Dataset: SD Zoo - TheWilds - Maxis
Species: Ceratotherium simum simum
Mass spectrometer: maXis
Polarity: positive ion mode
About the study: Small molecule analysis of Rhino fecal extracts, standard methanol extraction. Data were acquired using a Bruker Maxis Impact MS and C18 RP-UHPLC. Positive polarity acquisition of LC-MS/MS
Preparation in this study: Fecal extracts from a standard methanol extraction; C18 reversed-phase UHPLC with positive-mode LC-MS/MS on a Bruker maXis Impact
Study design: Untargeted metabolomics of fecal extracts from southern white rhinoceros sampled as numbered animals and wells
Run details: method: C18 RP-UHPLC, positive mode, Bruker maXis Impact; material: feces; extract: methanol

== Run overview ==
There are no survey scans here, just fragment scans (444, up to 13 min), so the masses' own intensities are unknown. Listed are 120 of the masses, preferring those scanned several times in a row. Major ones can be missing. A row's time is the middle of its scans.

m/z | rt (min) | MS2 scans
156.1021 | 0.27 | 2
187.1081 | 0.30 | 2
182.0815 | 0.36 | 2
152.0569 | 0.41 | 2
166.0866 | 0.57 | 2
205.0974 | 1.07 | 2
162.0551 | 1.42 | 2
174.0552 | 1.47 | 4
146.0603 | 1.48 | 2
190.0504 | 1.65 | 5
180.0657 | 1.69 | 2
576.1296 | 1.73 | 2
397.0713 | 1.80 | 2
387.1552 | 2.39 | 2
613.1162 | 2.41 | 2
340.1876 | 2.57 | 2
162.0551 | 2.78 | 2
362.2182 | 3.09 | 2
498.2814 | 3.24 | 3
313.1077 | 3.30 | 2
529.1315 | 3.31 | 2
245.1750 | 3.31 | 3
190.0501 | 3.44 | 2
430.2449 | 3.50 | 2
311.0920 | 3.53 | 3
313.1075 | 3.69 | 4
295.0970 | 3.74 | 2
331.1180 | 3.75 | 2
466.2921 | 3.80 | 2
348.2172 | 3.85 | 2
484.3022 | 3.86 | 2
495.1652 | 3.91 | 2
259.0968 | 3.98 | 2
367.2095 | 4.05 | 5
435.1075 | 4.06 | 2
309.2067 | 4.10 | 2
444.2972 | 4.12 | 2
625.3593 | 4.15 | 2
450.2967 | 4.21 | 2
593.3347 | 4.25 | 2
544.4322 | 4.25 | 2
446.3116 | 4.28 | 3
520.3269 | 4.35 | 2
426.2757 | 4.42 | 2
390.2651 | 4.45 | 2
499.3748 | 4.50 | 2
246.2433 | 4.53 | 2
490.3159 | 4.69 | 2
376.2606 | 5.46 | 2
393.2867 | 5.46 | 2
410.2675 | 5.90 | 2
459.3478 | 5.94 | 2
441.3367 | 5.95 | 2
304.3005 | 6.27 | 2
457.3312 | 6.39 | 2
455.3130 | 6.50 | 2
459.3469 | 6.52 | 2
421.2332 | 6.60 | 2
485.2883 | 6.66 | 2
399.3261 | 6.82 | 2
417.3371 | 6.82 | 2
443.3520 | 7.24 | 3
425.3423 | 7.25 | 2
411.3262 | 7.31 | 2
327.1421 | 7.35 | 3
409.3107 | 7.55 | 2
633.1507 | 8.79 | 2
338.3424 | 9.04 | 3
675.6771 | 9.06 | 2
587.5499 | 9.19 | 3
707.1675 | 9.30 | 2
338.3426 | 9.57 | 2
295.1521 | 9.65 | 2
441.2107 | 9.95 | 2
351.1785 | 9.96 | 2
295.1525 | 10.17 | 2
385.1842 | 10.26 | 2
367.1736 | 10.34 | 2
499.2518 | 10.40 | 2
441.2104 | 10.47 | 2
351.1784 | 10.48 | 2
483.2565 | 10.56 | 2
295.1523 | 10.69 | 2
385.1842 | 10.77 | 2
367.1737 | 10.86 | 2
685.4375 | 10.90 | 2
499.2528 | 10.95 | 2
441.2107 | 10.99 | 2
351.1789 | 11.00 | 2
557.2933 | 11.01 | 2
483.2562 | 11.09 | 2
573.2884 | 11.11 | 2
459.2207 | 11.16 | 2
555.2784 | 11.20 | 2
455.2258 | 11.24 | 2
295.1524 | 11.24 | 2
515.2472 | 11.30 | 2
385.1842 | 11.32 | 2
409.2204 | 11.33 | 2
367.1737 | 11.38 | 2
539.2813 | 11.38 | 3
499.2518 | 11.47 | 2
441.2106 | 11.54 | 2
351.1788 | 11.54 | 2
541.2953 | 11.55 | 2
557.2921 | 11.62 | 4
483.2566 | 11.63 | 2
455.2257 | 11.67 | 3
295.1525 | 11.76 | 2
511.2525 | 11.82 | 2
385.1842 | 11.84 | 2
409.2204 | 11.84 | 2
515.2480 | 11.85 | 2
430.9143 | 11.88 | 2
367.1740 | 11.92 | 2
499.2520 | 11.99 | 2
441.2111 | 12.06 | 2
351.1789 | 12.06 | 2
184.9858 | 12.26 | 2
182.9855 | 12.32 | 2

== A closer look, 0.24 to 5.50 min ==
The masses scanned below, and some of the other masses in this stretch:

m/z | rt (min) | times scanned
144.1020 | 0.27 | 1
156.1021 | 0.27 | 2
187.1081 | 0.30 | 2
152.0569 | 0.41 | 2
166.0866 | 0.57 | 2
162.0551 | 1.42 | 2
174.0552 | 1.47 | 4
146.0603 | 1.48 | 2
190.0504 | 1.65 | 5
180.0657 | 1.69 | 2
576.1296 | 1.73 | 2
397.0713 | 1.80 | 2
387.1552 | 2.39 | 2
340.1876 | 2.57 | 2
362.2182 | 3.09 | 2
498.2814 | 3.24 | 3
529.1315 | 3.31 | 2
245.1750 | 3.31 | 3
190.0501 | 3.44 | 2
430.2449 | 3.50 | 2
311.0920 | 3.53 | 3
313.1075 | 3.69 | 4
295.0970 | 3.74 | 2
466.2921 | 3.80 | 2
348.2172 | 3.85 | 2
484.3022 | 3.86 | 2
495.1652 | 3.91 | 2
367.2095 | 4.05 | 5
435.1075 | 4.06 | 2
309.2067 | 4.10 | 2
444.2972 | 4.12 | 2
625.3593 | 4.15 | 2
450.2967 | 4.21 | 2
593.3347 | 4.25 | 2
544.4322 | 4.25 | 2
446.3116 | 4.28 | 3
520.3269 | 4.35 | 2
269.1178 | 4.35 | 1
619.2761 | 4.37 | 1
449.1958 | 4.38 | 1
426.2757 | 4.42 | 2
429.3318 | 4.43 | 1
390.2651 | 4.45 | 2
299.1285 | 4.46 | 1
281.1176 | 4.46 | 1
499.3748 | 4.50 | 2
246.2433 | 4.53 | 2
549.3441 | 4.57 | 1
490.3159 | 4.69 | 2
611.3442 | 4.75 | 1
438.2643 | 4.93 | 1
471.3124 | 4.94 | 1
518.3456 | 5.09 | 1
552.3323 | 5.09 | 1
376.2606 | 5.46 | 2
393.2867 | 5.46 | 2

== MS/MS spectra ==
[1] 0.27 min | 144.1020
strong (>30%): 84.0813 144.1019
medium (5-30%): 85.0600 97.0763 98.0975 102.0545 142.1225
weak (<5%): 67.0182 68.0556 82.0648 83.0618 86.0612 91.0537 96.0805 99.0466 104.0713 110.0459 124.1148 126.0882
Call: Composition C7H14NO2+; not identified further. (p = 0.99)

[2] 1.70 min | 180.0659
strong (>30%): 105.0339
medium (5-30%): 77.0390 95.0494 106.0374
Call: Composition C9H10NO3+; not identified further. (p = 1.00) Likely class: Benzene and substituted derivatives.

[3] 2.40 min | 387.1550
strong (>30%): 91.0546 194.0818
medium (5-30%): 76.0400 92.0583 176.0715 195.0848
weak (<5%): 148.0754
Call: Composition C20H23N2O6+; not identified further. (p = 0.98) Likely class: Carboxylic acids and derivatives.

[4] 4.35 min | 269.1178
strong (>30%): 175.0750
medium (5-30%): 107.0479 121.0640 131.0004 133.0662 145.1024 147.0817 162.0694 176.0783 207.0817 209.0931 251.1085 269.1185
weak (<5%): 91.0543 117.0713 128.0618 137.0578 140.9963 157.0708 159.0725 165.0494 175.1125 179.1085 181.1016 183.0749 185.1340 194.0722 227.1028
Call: Composition C17H17O3+; not identified further. This scan alone may not settle the call. (p = 0.98)

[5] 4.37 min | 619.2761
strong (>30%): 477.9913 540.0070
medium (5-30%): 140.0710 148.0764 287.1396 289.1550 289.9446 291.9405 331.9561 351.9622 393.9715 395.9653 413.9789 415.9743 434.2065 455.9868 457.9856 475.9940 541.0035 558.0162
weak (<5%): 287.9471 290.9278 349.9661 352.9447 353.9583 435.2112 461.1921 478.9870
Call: Composition C33H39N4O8+; not identified further. This scan alone may not settle the call. Much of the strong signal is not assigned to this ion.

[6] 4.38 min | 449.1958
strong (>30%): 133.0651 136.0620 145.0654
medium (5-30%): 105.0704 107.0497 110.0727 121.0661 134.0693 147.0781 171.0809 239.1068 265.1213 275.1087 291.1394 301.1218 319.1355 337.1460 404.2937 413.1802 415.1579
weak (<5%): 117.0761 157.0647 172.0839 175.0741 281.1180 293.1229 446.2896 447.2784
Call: Ion C27H29O6+, likely [M+H]+ of C27H28O6; structure open. (p = 0.85)

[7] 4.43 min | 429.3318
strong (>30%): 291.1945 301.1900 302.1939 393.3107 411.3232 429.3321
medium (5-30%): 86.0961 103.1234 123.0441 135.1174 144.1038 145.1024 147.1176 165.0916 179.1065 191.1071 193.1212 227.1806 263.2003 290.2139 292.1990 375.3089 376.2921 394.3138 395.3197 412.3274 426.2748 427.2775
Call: Ion C23H45N2O5+, likely [M+H]+ of C23H44N2O5; structure open. (p = 0.73)

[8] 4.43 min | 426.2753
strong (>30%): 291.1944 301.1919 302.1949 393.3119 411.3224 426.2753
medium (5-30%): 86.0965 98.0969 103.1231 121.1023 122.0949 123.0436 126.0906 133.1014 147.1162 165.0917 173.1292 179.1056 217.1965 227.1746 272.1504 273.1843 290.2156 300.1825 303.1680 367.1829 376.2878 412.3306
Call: Low-mass fragments fit 133.1014 C10H13+, 121.1023 C9H13+, 103.1231 C5H15N2+, 98.0969 C6H12N+, 86.0965 C5H12N+.

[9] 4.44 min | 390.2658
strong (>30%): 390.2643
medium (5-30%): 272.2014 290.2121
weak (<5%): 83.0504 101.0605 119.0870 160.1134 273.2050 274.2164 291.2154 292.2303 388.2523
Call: Ion C23H36NO4+, likely [M+H]+ of C23H35NO4; structure open. (p = 0.80)

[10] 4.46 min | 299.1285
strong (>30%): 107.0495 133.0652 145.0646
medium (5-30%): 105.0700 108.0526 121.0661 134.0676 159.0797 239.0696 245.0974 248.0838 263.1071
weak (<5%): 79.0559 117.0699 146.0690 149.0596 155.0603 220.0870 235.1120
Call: Tentative: Enterolactone (C18H18O4, [M+H]+), O=C1OCC(Cc2cccc(O)c2)C1Cc1cccc(O)c1, or a close isomer. (Lignans, neolignans and related compounds > Furanoid lignans)

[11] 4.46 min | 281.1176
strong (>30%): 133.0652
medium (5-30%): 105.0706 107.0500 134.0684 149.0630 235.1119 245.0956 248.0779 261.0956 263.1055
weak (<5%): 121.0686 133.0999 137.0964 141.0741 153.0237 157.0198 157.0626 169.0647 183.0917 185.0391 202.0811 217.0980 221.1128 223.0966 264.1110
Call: Comes out with scan 10, and the two masses fit one molecule, C18H18O4, as [M+H]+ there and [M+H-H2O]+ here. So this ion is probably C18H17O3+.

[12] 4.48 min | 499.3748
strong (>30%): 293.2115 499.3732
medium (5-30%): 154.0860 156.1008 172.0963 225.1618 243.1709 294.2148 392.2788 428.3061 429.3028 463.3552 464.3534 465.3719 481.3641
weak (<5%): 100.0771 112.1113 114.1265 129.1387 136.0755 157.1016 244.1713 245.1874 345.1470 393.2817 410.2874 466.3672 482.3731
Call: Best ion formula, uncertain: C27H51N2O6+. (p = 0.76)

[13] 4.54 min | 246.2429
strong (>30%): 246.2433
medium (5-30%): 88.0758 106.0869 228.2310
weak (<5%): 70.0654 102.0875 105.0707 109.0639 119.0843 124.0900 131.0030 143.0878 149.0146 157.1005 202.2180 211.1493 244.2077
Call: Composition C14H32NO2+; not identified further.

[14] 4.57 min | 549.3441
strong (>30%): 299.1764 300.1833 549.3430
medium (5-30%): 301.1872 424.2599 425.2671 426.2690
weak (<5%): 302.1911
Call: Formula candidates: C32H45N4O4+ 0.09.

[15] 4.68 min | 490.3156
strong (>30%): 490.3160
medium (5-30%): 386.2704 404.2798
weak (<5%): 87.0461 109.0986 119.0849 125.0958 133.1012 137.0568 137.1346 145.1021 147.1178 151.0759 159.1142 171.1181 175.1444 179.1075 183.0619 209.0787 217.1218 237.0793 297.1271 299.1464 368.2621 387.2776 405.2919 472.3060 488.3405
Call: Best ion formula, uncertain: C28H44NO6+. This scan alone may not settle the call. (p = 0.80)

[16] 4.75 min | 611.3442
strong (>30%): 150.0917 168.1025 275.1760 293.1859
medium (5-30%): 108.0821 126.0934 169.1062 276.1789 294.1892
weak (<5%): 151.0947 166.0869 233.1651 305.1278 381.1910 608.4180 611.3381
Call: Ion C33H47N4O7+, likely [M+H]+ of C33H46N4O7; structure open. (p = 0.79) Likely class: Tetrapyrroles and derivatives. This scan alone may not settle the call.

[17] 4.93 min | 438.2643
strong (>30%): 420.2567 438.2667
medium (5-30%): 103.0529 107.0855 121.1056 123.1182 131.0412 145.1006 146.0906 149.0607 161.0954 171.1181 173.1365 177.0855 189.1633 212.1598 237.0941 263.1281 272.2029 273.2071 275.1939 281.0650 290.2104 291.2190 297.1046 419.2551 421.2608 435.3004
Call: Best ion formula, uncertain: C27H36NO4+.

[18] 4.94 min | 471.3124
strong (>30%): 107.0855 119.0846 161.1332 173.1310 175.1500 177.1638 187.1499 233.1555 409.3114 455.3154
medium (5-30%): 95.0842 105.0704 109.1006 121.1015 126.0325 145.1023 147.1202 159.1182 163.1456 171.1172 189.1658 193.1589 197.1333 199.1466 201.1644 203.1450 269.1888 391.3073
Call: Low-mass fragments fit 171.1172 C13H15+, 161.1332 C12H17+, 145.1023 C11H13+, 109.1006 C8H13+, 107.0855 C8H11+.

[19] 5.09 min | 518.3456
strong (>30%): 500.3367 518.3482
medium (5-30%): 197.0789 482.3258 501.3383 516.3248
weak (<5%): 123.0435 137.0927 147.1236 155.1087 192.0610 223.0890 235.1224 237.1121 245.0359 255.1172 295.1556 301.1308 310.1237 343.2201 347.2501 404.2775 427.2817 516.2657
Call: Best ion formula, uncertain: C28H49NNaO6+. (p = 0.65)

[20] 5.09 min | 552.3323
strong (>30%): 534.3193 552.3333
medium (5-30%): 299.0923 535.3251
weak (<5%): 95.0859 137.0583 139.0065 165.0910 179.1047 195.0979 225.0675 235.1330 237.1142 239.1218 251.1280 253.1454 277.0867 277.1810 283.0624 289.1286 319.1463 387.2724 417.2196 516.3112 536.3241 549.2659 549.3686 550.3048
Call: Best ion formula, uncertain: C33H46NO6+. This scan alone may not settle the call.

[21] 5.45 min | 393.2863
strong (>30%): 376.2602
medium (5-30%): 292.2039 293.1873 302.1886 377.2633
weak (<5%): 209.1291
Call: Tentatively CC(C)(C)C(=O)Nc1cc(NC(=O)C(C)(C)C)cc(NC(=O)C(C)(C)C)c1 (C21H33N3O3, [M+NH4]+). (p = 0.67). Likely class: Benzene and substituted derivatives.
Possible structures for C21H33N3O3 [M+NH4]+ (probability): CC(C)(C)C(=O)Nc1cc(NC(=O)C(C)(C)C)cc(NC(=O)C(C)(C)C)c1 67%; N-[3,5-bis(2-methylbutanoylamino)phenyl]-2-methylbutanamide, CCC(C)C(=O)Nc1cc(NC(=O)C(C)CC)cc(NC(=O)C(C)CC)c1 5%; other 28%

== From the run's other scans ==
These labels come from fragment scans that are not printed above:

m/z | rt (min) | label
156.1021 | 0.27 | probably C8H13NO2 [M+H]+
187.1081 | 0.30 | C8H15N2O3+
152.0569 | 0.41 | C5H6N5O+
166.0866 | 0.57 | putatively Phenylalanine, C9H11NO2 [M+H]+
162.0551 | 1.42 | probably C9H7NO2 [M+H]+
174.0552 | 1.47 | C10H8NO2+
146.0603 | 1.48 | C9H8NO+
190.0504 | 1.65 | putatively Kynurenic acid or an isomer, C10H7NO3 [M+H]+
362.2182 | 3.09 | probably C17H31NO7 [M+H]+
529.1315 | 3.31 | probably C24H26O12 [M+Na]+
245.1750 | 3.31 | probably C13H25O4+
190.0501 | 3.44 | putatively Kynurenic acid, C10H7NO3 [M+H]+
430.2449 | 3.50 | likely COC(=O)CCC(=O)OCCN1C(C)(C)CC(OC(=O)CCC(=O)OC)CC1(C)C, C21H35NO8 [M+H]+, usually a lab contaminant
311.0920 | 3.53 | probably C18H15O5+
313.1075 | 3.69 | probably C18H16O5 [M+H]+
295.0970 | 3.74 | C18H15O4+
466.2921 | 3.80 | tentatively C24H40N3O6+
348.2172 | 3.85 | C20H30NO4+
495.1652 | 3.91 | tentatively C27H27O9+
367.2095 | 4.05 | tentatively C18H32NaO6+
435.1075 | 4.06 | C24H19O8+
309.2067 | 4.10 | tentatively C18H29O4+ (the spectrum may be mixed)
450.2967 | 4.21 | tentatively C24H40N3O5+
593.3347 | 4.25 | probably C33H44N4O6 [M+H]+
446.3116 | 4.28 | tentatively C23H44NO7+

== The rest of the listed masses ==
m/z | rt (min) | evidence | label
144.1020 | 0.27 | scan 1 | C7H14NO2+
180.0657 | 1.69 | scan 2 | C9H10NO3+
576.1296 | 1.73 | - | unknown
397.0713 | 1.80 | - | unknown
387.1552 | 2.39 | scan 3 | C20H23N2O6+
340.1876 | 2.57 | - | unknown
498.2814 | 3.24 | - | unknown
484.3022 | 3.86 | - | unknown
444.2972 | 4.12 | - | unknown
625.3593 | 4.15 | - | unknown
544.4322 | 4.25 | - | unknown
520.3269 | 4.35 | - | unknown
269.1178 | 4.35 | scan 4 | probably C17H17O3+
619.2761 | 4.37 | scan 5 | probably C33H39N4O8+ (the spectrum may be mixed)
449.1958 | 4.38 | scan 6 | probably C27H28O6 [M+H]+
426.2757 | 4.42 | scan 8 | unknown
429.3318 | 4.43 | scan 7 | probably C23H44N2O5 [M+H]+
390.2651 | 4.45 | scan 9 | probably C23H35NO4 [M+H]+
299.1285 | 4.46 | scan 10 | tentatively Enterolactone or an isomer, C18H18O4 [M+H]+
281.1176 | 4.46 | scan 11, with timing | probably [M+H-H2O]+ of the molecule that gives 299.1285 (tentatively Enterolactone or an isomer)
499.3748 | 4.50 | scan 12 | tentatively C27H51N2O6+
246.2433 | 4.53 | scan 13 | probably C14H32NO2+
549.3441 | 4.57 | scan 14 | unknown
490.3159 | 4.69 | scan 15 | tentatively C28H44NO6+
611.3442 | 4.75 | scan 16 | probably C33H46N4O7 [M+H]+
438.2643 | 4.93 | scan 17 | tentatively C27H36NO4+
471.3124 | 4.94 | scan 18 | unknown
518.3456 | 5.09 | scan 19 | tentatively C28H49NNaO6+
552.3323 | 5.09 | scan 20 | tentatively C33H46NO6+
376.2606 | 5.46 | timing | probably [M+H]+ of the molecule that gives 393.2867 (C21H33N3O3), usually a lab contaminant
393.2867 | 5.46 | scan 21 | tentatively CC(C)(C)C(=O)Nc1cc(NC(=O)C(C)(C)C)cc(NC(=O)C(C)(C)C)c1, C21H33N3O3 [M+NH4]+, usually a lab contaminant

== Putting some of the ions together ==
- At 4.46 min, 2 masses probably come from one molecule, tentatively Enterolactone or an isomer (C18H18O4): 299.1285 [M+H]+ and 281.1176 [M+H-H2O]+.
- At 5.46 min, 2 masses probably come from one molecule, tentatively CC(C)(C)C(=O)Nc1cc(NC(=O)C(C)(C)C)cc(NC(=O)C(C)(C)C)c1 (C21H33N3O3), usually a lab contaminant: 393.2867 [M+NH4]+ and 376.2606 [M+H]+.